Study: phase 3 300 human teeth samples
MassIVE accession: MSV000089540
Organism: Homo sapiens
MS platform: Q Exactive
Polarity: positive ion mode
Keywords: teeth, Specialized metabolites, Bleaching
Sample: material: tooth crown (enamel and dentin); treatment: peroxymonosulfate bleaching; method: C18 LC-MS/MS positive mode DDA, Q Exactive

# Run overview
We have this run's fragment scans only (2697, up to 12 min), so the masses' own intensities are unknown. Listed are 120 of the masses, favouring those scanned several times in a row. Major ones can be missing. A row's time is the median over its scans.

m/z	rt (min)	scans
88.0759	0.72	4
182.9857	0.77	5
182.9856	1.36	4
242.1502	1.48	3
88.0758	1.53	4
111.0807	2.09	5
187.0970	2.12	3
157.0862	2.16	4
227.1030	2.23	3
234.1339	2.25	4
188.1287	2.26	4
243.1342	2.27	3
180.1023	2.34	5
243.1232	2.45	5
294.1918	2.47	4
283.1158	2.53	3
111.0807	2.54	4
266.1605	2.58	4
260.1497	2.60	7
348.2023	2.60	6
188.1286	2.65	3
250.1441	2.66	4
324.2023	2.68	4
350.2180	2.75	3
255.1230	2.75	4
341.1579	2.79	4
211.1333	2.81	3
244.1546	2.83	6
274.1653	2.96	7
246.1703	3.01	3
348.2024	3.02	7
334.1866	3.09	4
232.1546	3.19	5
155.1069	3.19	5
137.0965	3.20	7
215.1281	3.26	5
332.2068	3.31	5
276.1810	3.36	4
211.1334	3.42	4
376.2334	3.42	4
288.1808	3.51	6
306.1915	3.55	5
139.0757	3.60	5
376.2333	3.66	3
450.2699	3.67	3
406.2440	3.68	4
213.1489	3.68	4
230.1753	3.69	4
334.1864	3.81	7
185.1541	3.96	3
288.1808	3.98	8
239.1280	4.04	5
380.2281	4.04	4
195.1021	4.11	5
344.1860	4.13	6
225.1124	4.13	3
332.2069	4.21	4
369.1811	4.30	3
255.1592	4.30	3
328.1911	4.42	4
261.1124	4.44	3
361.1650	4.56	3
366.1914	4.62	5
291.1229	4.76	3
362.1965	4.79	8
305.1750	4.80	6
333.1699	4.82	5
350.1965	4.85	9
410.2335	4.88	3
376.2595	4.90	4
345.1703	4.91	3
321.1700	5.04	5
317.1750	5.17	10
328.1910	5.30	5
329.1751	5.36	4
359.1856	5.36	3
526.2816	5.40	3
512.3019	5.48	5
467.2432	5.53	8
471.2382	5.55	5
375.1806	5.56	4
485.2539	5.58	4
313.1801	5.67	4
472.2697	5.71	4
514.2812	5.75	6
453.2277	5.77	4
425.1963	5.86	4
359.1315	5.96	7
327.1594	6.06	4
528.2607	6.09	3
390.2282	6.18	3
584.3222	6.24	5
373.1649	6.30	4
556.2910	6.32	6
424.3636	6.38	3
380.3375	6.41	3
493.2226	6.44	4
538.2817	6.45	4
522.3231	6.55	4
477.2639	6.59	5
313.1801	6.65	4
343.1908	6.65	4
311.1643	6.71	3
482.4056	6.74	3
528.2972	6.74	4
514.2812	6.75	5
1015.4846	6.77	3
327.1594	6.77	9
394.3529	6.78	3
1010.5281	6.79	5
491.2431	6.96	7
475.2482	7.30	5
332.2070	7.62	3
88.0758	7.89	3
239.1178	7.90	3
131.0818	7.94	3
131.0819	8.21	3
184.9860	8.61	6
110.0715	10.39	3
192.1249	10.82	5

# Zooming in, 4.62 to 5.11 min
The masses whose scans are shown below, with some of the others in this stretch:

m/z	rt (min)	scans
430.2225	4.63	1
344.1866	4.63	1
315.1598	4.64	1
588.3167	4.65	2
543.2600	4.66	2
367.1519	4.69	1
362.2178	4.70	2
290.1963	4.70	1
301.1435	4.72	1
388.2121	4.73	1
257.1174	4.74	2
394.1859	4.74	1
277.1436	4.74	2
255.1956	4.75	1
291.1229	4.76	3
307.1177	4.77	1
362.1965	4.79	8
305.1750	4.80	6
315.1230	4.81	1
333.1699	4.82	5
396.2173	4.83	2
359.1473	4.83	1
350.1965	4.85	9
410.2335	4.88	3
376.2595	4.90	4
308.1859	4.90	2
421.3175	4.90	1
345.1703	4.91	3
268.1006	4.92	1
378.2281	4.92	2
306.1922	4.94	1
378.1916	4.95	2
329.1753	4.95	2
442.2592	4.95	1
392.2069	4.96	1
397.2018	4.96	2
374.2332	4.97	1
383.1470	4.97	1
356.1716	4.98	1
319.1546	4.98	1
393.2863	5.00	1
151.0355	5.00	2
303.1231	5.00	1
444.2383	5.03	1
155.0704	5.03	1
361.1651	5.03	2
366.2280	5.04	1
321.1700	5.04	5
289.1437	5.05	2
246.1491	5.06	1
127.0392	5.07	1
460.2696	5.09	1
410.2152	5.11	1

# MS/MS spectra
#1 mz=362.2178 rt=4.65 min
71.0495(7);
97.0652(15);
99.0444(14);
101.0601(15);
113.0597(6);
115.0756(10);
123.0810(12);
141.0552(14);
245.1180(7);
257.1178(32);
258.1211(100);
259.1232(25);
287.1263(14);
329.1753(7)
The ion is C17H32NO7+. This scan alone may not settle the call. Some main peaks are unassigned, so the spectrum may be mixed.

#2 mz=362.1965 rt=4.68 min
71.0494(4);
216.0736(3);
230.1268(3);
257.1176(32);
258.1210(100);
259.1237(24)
The ion is C20H28NO5+. This scan alone may not settle the call. Some main peaks are unassigned, so the spectrum may be mixed.

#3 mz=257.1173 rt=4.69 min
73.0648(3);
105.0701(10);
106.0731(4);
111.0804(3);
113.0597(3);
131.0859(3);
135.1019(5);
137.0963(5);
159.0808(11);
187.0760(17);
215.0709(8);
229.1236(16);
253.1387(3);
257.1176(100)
The ion is C16H17O3+.
Annotated peaks:
m/z 257.1176 precursor
m/z 229.1236 C15H17O2+ (loss of CO)
m/z 215.0709 C13H11O3+ (loss of C3H6)
m/z 187.0760 C12H11O2+ (loss of C4H6O)
m/z 159.0808 C11H11O+ (loss of C5H6O2)
m/z 137.0963 C9H13O+
m/z 131.0859 C10H11+
m/z 113.0597 C6H9O2+
m/z 111.0804 C7H11O+
m/z 105.0701 C8H9+
m/z 73.0648 C4H9O+

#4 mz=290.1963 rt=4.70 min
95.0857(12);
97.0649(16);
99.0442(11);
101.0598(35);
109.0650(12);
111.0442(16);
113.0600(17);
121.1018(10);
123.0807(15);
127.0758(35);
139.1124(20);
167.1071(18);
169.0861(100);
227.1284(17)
Ion C14H28NO5+, likely [M+NH4]+ of C14H24O5; structure open.
Annotated peaks:
m/z 227.1284 C12H19O4+
m/z 139.1124 C9H15O+
m/z 127.0758 C7H11O2+
m/z 121.1018 C9H13+
m/z 113.0600 C6H9O2+
m/z 111.0442 C6H7O2+
m/z 109.0650 C7H9O+
m/z 101.0598 C5H9O2+
m/z 99.0442 C5H7O2+
m/z 97.0649 C6H9O+
m/z 95.0857 C7H11+

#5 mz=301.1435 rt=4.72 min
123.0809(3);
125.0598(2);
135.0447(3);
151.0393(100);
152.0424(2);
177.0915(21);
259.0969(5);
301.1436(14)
The ion is C18H21O4+.
Annotated peaks:
m/z 301.1436 precursor
m/z 259.0969 C15H15O4+ (loss of C3H6)
m/z 177.0915 C11H13O2+
m/z 151.0393 C8H7O3+

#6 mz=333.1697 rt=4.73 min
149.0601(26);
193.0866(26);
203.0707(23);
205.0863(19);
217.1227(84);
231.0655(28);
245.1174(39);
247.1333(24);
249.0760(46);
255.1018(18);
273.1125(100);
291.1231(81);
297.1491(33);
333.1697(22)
The ion is C19H25O5+.
Annotated peaks:
m/z 333.1697 precursor
m/z 297.1491 C19H21O3+ (loss of 2 H2O)
m/z 291.1231 C16H19O5+ (loss of C3H6)
m/z 273.1125 C16H17O4+ (loss of C3H8O)
m/z 255.1018 C16H15O3+
m/z 249.0760 C13H13O5+ (loss of C6H12)
m/z 247.1333 C15H19O3+ (loss of C4H6O2)
m/z 245.1174 C15H17O3+ (loss of C4H8O2)
m/z 231.0655 C13H11O4+
m/z 217.1227 C14H17O2+
m/z 205.0863 C12H13O3+
m/z 203.0707 C12H11O3+
m/z 193.0866 C11H13O3+
m/z 149.0601 C9H9O2+

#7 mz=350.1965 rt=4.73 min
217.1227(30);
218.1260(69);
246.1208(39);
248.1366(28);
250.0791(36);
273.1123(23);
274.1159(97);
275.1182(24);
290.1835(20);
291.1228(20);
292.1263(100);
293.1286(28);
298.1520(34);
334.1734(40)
Best ion formula, uncertain: C19H28NO5+. Some main peaks are unassigned, so the spectrum may be mixed.

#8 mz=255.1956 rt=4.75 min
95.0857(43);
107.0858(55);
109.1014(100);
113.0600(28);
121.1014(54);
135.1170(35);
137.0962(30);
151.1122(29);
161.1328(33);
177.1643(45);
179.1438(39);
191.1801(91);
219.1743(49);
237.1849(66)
The ion is C15H27O3+.
Annotated peaks:
m/z 237.1849 C15H25O2+ (loss of H2O)
m/z 219.1743 C15H23O+ (loss of 2 H2O)
m/z 191.1801 C14H23+ (loss of CH2O2 + H2O)
m/z 179.1438 C12H19O+ (loss of C3H8O2)
m/z 177.1643 C13H21+ (loss of C2H6O3)
m/z 161.1328 C12H17+
m/z 151.1122 C10H15O+
m/z 137.0962 C9H13O+
m/z 135.1170 C10H15+
m/z 121.1014 C9H13+
m/z 113.0600 C6H9O2+
m/z 109.1014 C8H13+
m/z 107.0858 C8H11+
m/z 95.0857 C7H11+

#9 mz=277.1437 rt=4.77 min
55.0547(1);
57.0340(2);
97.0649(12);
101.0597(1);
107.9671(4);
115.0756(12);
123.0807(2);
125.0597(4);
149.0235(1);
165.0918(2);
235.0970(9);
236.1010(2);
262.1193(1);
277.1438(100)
The ion is C16H21O4+.
Annotated peaks:
m/z 277.1438 precursor
m/z 235.0970 C13H15O4+ (loss of C3H6)
m/z 165.0918 C10H13O2+
m/z 149.0235 C8H5O3+
m/z 125.0597 C7H9O2+
m/z 115.0756 C6H11O2+
m/z 101.0597 C5H9O2+
m/z 97.0649 C6H9O+
m/z 57.0340 C3H5O+
m/z 55.0547 C4H7+

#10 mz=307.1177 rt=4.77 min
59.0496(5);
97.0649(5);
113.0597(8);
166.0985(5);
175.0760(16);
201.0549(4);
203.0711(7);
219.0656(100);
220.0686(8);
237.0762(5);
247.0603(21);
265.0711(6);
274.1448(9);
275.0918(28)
Best ion formula, uncertain: C16H19O6+.
Annotated peaks:
m/z 275.0918 C15H15O5+ (loss of CH4O)
m/z 265.0711 C13H13O6+ (loss of C3H6)
m/z 247.0603 C13H11O5+ (loss of C3H8O)
m/z 237.0762 C12H13O5+ (loss of C4H6O)
m/z 219.0656 C12H11O4+ (loss of C4H8O2)
m/z 203.0711 C12H11O3+
m/z 201.0549 C12H9O3+
m/z 175.0760 C11H11O2+
m/z 113.0597 C6H9O2+
m/z 97.0649 C6H9O+
m/z 59.0496 C3H7O+

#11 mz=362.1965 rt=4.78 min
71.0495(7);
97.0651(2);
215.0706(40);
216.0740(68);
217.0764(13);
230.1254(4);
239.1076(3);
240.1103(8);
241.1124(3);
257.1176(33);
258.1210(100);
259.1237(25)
The ion is C20H28NO5+. This scan alone may not settle the call. Some main peaks are unassigned, so the spectrum may be mixed.

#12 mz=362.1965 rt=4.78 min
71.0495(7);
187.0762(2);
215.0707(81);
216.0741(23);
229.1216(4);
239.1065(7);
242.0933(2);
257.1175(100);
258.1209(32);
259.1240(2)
Ion C20H28NO5+, likely [M+NH4]+ of C20H24O5; structure open.
Annotated peaks:
m/z 257.1175 C16H17O3+
m/z 215.0707 C13H11O3+
m/z 71.0495 C4H7O+
Possible structures for C20H24O5 [M+NH4]+ (probability):
CC(C)=CCC(OC(=O)C(C)C)c1coc(-c2cc(O)ccc2O)c1, p=0.10
something else, p=0.90

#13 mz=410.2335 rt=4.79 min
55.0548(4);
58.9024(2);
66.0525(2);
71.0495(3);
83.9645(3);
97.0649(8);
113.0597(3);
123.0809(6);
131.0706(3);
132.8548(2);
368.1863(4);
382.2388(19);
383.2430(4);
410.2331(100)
Best ion formula, uncertain: C25H32NO4+.
Annotated peaks:
m/z 410.2331 precursor
m/z 382.2388 C24H32NO3+ (loss of CO)
m/z 368.1863 C22H26NO4+ (loss of C3H6)
m/z 131.0706 C6H11O3+
m/z 113.0597 C6H9O2+
m/z 97.0649 C6H9O+
m/z 71.0495 C4H7O+
m/z 55.0548 C4H7+

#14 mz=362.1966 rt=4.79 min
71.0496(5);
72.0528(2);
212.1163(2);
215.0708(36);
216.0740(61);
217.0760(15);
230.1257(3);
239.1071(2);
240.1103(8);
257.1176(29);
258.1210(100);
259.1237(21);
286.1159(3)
The ion is C20H28NO5+. This scan alone may not settle the call. Some main peaks are unassigned, so the spectrum may be mixed.

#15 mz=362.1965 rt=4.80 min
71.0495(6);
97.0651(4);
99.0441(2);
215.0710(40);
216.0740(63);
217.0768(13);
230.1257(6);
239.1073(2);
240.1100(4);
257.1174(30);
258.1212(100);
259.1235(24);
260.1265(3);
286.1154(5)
The ion is C20H28NO5+. This scan alone may not settle the call. Some main peaks are unassigned, so the spectrum may be mixed.

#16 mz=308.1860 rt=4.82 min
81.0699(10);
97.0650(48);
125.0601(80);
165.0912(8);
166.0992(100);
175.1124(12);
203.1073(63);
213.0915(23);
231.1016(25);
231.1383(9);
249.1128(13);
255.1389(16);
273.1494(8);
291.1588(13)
The ion is C17H26NO4+.
Annotated peaks:
m/z 291.1588 C17H23O4+ (loss of NH3)
m/z 273.1494 C17H21O3+ (loss of H2O + NH3)
m/z 255.1389 C17H19O2+ (loss of 2 H2O + NH3)
m/z 249.1128 C14H17O4+ (loss of C3H9N)
m/z 231.1383 C15H19O2+ (loss of C2H7NO2)
m/z 231.1016 C14H15O3+
m/z 213.0915 C14H13O2+
m/z 203.1073 C13H15O2+
m/z 175.1124 C12H15O+
m/z 166.0992 C10H14O2+•
m/z 165.0912 C10H13O2+
m/z 125.0601 C7H9O2+
m/z 97.0650 C6H9O+
m/z 81.0699 C6H9+

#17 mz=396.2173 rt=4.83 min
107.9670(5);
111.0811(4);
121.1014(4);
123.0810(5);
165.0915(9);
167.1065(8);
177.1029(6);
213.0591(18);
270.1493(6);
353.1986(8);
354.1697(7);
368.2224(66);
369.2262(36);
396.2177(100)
The ion is C24H30NO4+.
Annotated peaks:
m/z 396.2177 precursor
m/z 368.2224 C23H30NO3+ (loss of CO)
m/z 354.1697 C21H24NO4+ (loss of C3H6)
m/z 353.1986 C22H27NO3+•
m/z 270.1493 C17H20NO2+
m/z 167.1065 C10H15O2+
m/z 165.0915 C10H13O2+
m/z 121.1014 C9H13+
m/z 111.0811 C7H11O+

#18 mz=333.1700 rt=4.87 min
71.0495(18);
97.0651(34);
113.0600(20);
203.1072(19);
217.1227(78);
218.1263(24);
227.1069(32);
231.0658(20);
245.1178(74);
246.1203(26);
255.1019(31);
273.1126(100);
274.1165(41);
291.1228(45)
Ion C19H25O5+, likely [M+H]+ of C19H24O5; structure open.
Annotated peaks:
m/z 291.1228 C16H19O5+ (loss of C3H6)
m/z 273.1126 C16H17O4+ (loss of C3H8O)
m/z 255.1019 C16H15O3+
m/z 245.1178 C15H17O3+ (loss of C4H8O2)
m/z 231.0658 C13H11O4+
m/z 227.1069 C15H15O2+
m/z 217.1227 C14H17O2+
m/z 203.1072 C13H15O2+
m/z 113.0600 C6H9O2+
m/z 97.0651 C6H9O+
m/z 71.0495 C4H7O+

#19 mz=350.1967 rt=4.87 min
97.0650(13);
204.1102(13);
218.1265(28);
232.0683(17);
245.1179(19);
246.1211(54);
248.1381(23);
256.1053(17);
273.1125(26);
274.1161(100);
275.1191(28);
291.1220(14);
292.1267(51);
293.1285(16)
Comes out with scan 18, and the two masses fit one molecule, C19H24O5, as [M+H]+ there and [M+NH4]+ here. That would make the ion C19H28NO5+.

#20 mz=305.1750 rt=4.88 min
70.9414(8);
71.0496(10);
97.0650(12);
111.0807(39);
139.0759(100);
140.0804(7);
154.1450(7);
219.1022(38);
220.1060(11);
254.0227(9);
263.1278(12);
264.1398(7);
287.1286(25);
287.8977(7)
Best ion formula, uncertain: C18H25O4+.
Annotated peaks:
m/z 263.1278 C15H19O4+ (loss of C3H6)
m/z 219.1022 C13H15O3+ (loss of C5H10O)
m/z 139.0759 C8H11O2+
m/z 111.0807 C7H11O+
m/z 97.0650 C6H9O+
m/z 71.0496 C4H7O+

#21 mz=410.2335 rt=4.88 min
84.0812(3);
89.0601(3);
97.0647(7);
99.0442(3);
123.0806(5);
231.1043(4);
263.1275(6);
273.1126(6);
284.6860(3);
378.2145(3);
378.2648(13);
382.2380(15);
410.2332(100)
Neutral losses: CO to 382.2380. Fragments with one fitting formula: 99.0442 C5H7O2+, 89.0601 C4H9O2+, 84.0812 C5H10N+.

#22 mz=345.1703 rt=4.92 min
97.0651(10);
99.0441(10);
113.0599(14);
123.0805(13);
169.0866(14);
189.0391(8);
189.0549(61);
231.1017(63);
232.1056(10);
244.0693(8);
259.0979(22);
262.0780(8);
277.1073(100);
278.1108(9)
Ion C20H25O5+, likely [M+H]+ of C20H24O5; structure open.
Annotated peaks:
m/z 277.1073 C15H17O5+ (loss of C5H8)
m/z 259.0979 C15H15O4+ (loss of C5H10O)
m/z 231.1017 C14H15O3+
m/z 189.0549 C11H9O3+
m/z 169.0866 C9H13O3+
m/z 113.0599 C6H9O2+
m/z 99.0441 C5H7O2+
m/z 97.0651 C6H9O+

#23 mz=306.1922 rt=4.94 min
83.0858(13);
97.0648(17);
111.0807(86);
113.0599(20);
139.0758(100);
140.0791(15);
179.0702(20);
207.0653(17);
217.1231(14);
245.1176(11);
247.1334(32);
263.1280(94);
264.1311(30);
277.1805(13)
Ion C14H28NO6+, likely [M+NH4]+ of C14H24O6; structure open. This scan alone may not settle the call.
Annotated peaks:
m/z 217.1231 C14H17O2+
m/z 139.0758 C8H11O2+
m/z 113.0599 C6H9O2+
m/z 111.0807 C7H11O+
m/z 97.0648 C6H9O+
m/z 83.0858 C6H11+

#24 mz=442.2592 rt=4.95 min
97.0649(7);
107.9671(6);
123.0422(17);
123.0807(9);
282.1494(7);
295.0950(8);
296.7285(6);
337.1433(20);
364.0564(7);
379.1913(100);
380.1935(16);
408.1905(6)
Fragments with one fitting formula: 97.0649 C6H9O+.

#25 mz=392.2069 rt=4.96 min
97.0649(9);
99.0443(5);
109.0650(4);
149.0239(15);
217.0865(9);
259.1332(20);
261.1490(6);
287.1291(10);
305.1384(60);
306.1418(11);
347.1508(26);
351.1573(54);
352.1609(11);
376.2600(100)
Best ion formula, uncertain: C21H30NO6+. Some main peaks are unassigned, so the spectrum may be mixed.

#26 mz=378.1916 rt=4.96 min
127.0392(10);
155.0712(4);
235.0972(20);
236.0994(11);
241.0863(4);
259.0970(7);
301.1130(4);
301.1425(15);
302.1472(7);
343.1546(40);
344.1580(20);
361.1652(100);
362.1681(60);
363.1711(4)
Ion C20H28NO6+, likely [M+NH4]+ of C20H24O6; structure open.
Annotated peaks:
m/z 361.1652 C20H25O6+ (loss of NH3)
m/z 343.1546 C20H23O5+ (loss of H2O + NH3)
m/z 259.0970 C15H15O4+
m/z 235.0972 C13H15O4+
m/z 127.0392 C6H7O3+

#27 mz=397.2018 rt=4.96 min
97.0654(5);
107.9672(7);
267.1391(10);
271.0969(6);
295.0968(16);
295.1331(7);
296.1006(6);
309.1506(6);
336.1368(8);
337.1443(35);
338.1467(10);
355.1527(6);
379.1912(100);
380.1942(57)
Ion C24H29O5+, likely [M+H]+ of C24H28O5; structure open.
Annotated peaks:
m/z 379.1912 C24H27O4+ (loss of H2O)
m/z 337.1443 C21H21O4+ (loss of C3H8O)
m/z 309.1506 C20H21O3+ (loss of C4H8O2)
m/z 295.1331 C19H19O3+
m/z 295.0968 C18H15O4+
m/z 271.0969 C16H15O4+
m/z 267.1391 C18H19O2+
m/z 97.0654 C6H9O+

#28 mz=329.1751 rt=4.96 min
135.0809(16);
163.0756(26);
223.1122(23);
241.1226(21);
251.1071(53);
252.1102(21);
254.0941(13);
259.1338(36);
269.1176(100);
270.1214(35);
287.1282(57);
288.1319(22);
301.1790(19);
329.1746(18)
Ion C20H25O4+, likely [M+H]+ of C20H24O4; structure open.
Annotated peaks:
m/z 329.1746 precursor
m/z 287.1282 C17H19O4+ (loss of C3H6)
m/z 269.1176 C17H17O3+ (loss of C3H8O)
m/z 259.1338 C16H19O3+ (loss of C4H6O)
m/z 254.0941 C16H14O3+•
m/z 251.1071 C17H15O2+
m/z 241.1226 C16H17O2+ (loss of C4H8O2)
m/z 223.1122 C16H15O+
m/z 163.0756 C10H11O2+
m/z 135.0809 C9H11O+

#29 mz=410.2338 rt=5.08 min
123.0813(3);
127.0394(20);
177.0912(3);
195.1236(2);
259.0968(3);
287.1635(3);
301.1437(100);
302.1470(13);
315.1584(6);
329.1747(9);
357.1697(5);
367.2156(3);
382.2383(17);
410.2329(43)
Formula candidates: C25H32NO4+, score 0.73. The first would be C25H31NO4 as [M+H]+. Assuming C25H32NO4+: assigned ions: 382.2383 C24H32NO3+, 329.1747 C20H25O4+, 301.1437 C18H21O4+, 127.0394 C6H7O3+. Neutral losses: CO to 382.2383.

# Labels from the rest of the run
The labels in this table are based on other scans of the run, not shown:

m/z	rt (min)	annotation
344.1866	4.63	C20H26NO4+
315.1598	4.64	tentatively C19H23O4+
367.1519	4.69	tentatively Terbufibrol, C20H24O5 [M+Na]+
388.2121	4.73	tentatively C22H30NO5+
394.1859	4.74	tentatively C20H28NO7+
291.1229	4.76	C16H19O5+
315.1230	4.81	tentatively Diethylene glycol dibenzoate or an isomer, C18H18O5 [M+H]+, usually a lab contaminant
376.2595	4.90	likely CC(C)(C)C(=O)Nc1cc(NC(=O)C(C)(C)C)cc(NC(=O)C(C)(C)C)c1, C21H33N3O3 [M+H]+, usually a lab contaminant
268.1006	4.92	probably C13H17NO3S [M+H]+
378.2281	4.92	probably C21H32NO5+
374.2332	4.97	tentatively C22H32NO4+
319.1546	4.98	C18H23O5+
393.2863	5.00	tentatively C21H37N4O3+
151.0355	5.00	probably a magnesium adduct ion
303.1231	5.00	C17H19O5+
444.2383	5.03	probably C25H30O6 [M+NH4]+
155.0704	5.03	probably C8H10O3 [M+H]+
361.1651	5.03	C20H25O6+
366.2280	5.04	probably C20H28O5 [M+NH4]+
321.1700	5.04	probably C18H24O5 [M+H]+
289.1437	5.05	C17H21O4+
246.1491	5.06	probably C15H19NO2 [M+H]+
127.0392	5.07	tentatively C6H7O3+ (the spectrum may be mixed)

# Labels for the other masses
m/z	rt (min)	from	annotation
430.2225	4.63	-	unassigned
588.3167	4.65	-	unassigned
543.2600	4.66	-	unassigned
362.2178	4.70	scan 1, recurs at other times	probably C17H32NO7+ (the spectrum may be mixed) (perhaps background, or a peak's tail)
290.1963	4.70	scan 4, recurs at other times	probably C14H24O5 [M+NH4]+ (perhaps background, or a peak's tail)
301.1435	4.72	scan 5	C18H21O4+
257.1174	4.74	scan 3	C16H17O3+
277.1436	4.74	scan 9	C16H21O4+
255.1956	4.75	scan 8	C15H27O3+
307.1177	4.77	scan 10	tentatively C16H19O6+
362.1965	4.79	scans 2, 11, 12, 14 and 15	probably C20H24O5 [M+NH4]+
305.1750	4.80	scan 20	tentatively C18H25O4+
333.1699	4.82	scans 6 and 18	probably C19H24O5 [M+H]+
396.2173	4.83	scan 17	C24H30NO4+
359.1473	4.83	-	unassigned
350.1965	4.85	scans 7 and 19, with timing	probably [M+NH4]+ of the molecule that gives 333.1699 (C19H24O5)
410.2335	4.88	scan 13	tentatively C25H32NO4+
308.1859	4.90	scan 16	C17H26NO4+
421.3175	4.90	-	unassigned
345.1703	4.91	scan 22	probably C20H24O5 [M+H]+
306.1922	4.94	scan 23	probably C14H24O6 [M+NH4]+
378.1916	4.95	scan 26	probably C20H24O6 [M+NH4]+
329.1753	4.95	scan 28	probably C20H24O4 [M+H]+
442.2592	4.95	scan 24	unassigned
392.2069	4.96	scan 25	tentatively C21H30NO6+ (the spectrum may be mixed)
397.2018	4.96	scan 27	probably C24H28O5 [M+H]+
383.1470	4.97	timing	probably [M+Na]+ of the molecule that gives 378.1916 (C20H24O6)
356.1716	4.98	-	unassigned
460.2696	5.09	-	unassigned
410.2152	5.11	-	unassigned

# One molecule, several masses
- At 4.82 min, 2 masses probably come from one molecule, C19H24O5: 333.1699 [M+H]+ and 350.1965 [M+NH4]+.
- At 4.95 min, 2 masses probably come from one molecule, C20H24O6: 378.1916 [M+NH4]+ and 383.1470 [M+Na]+.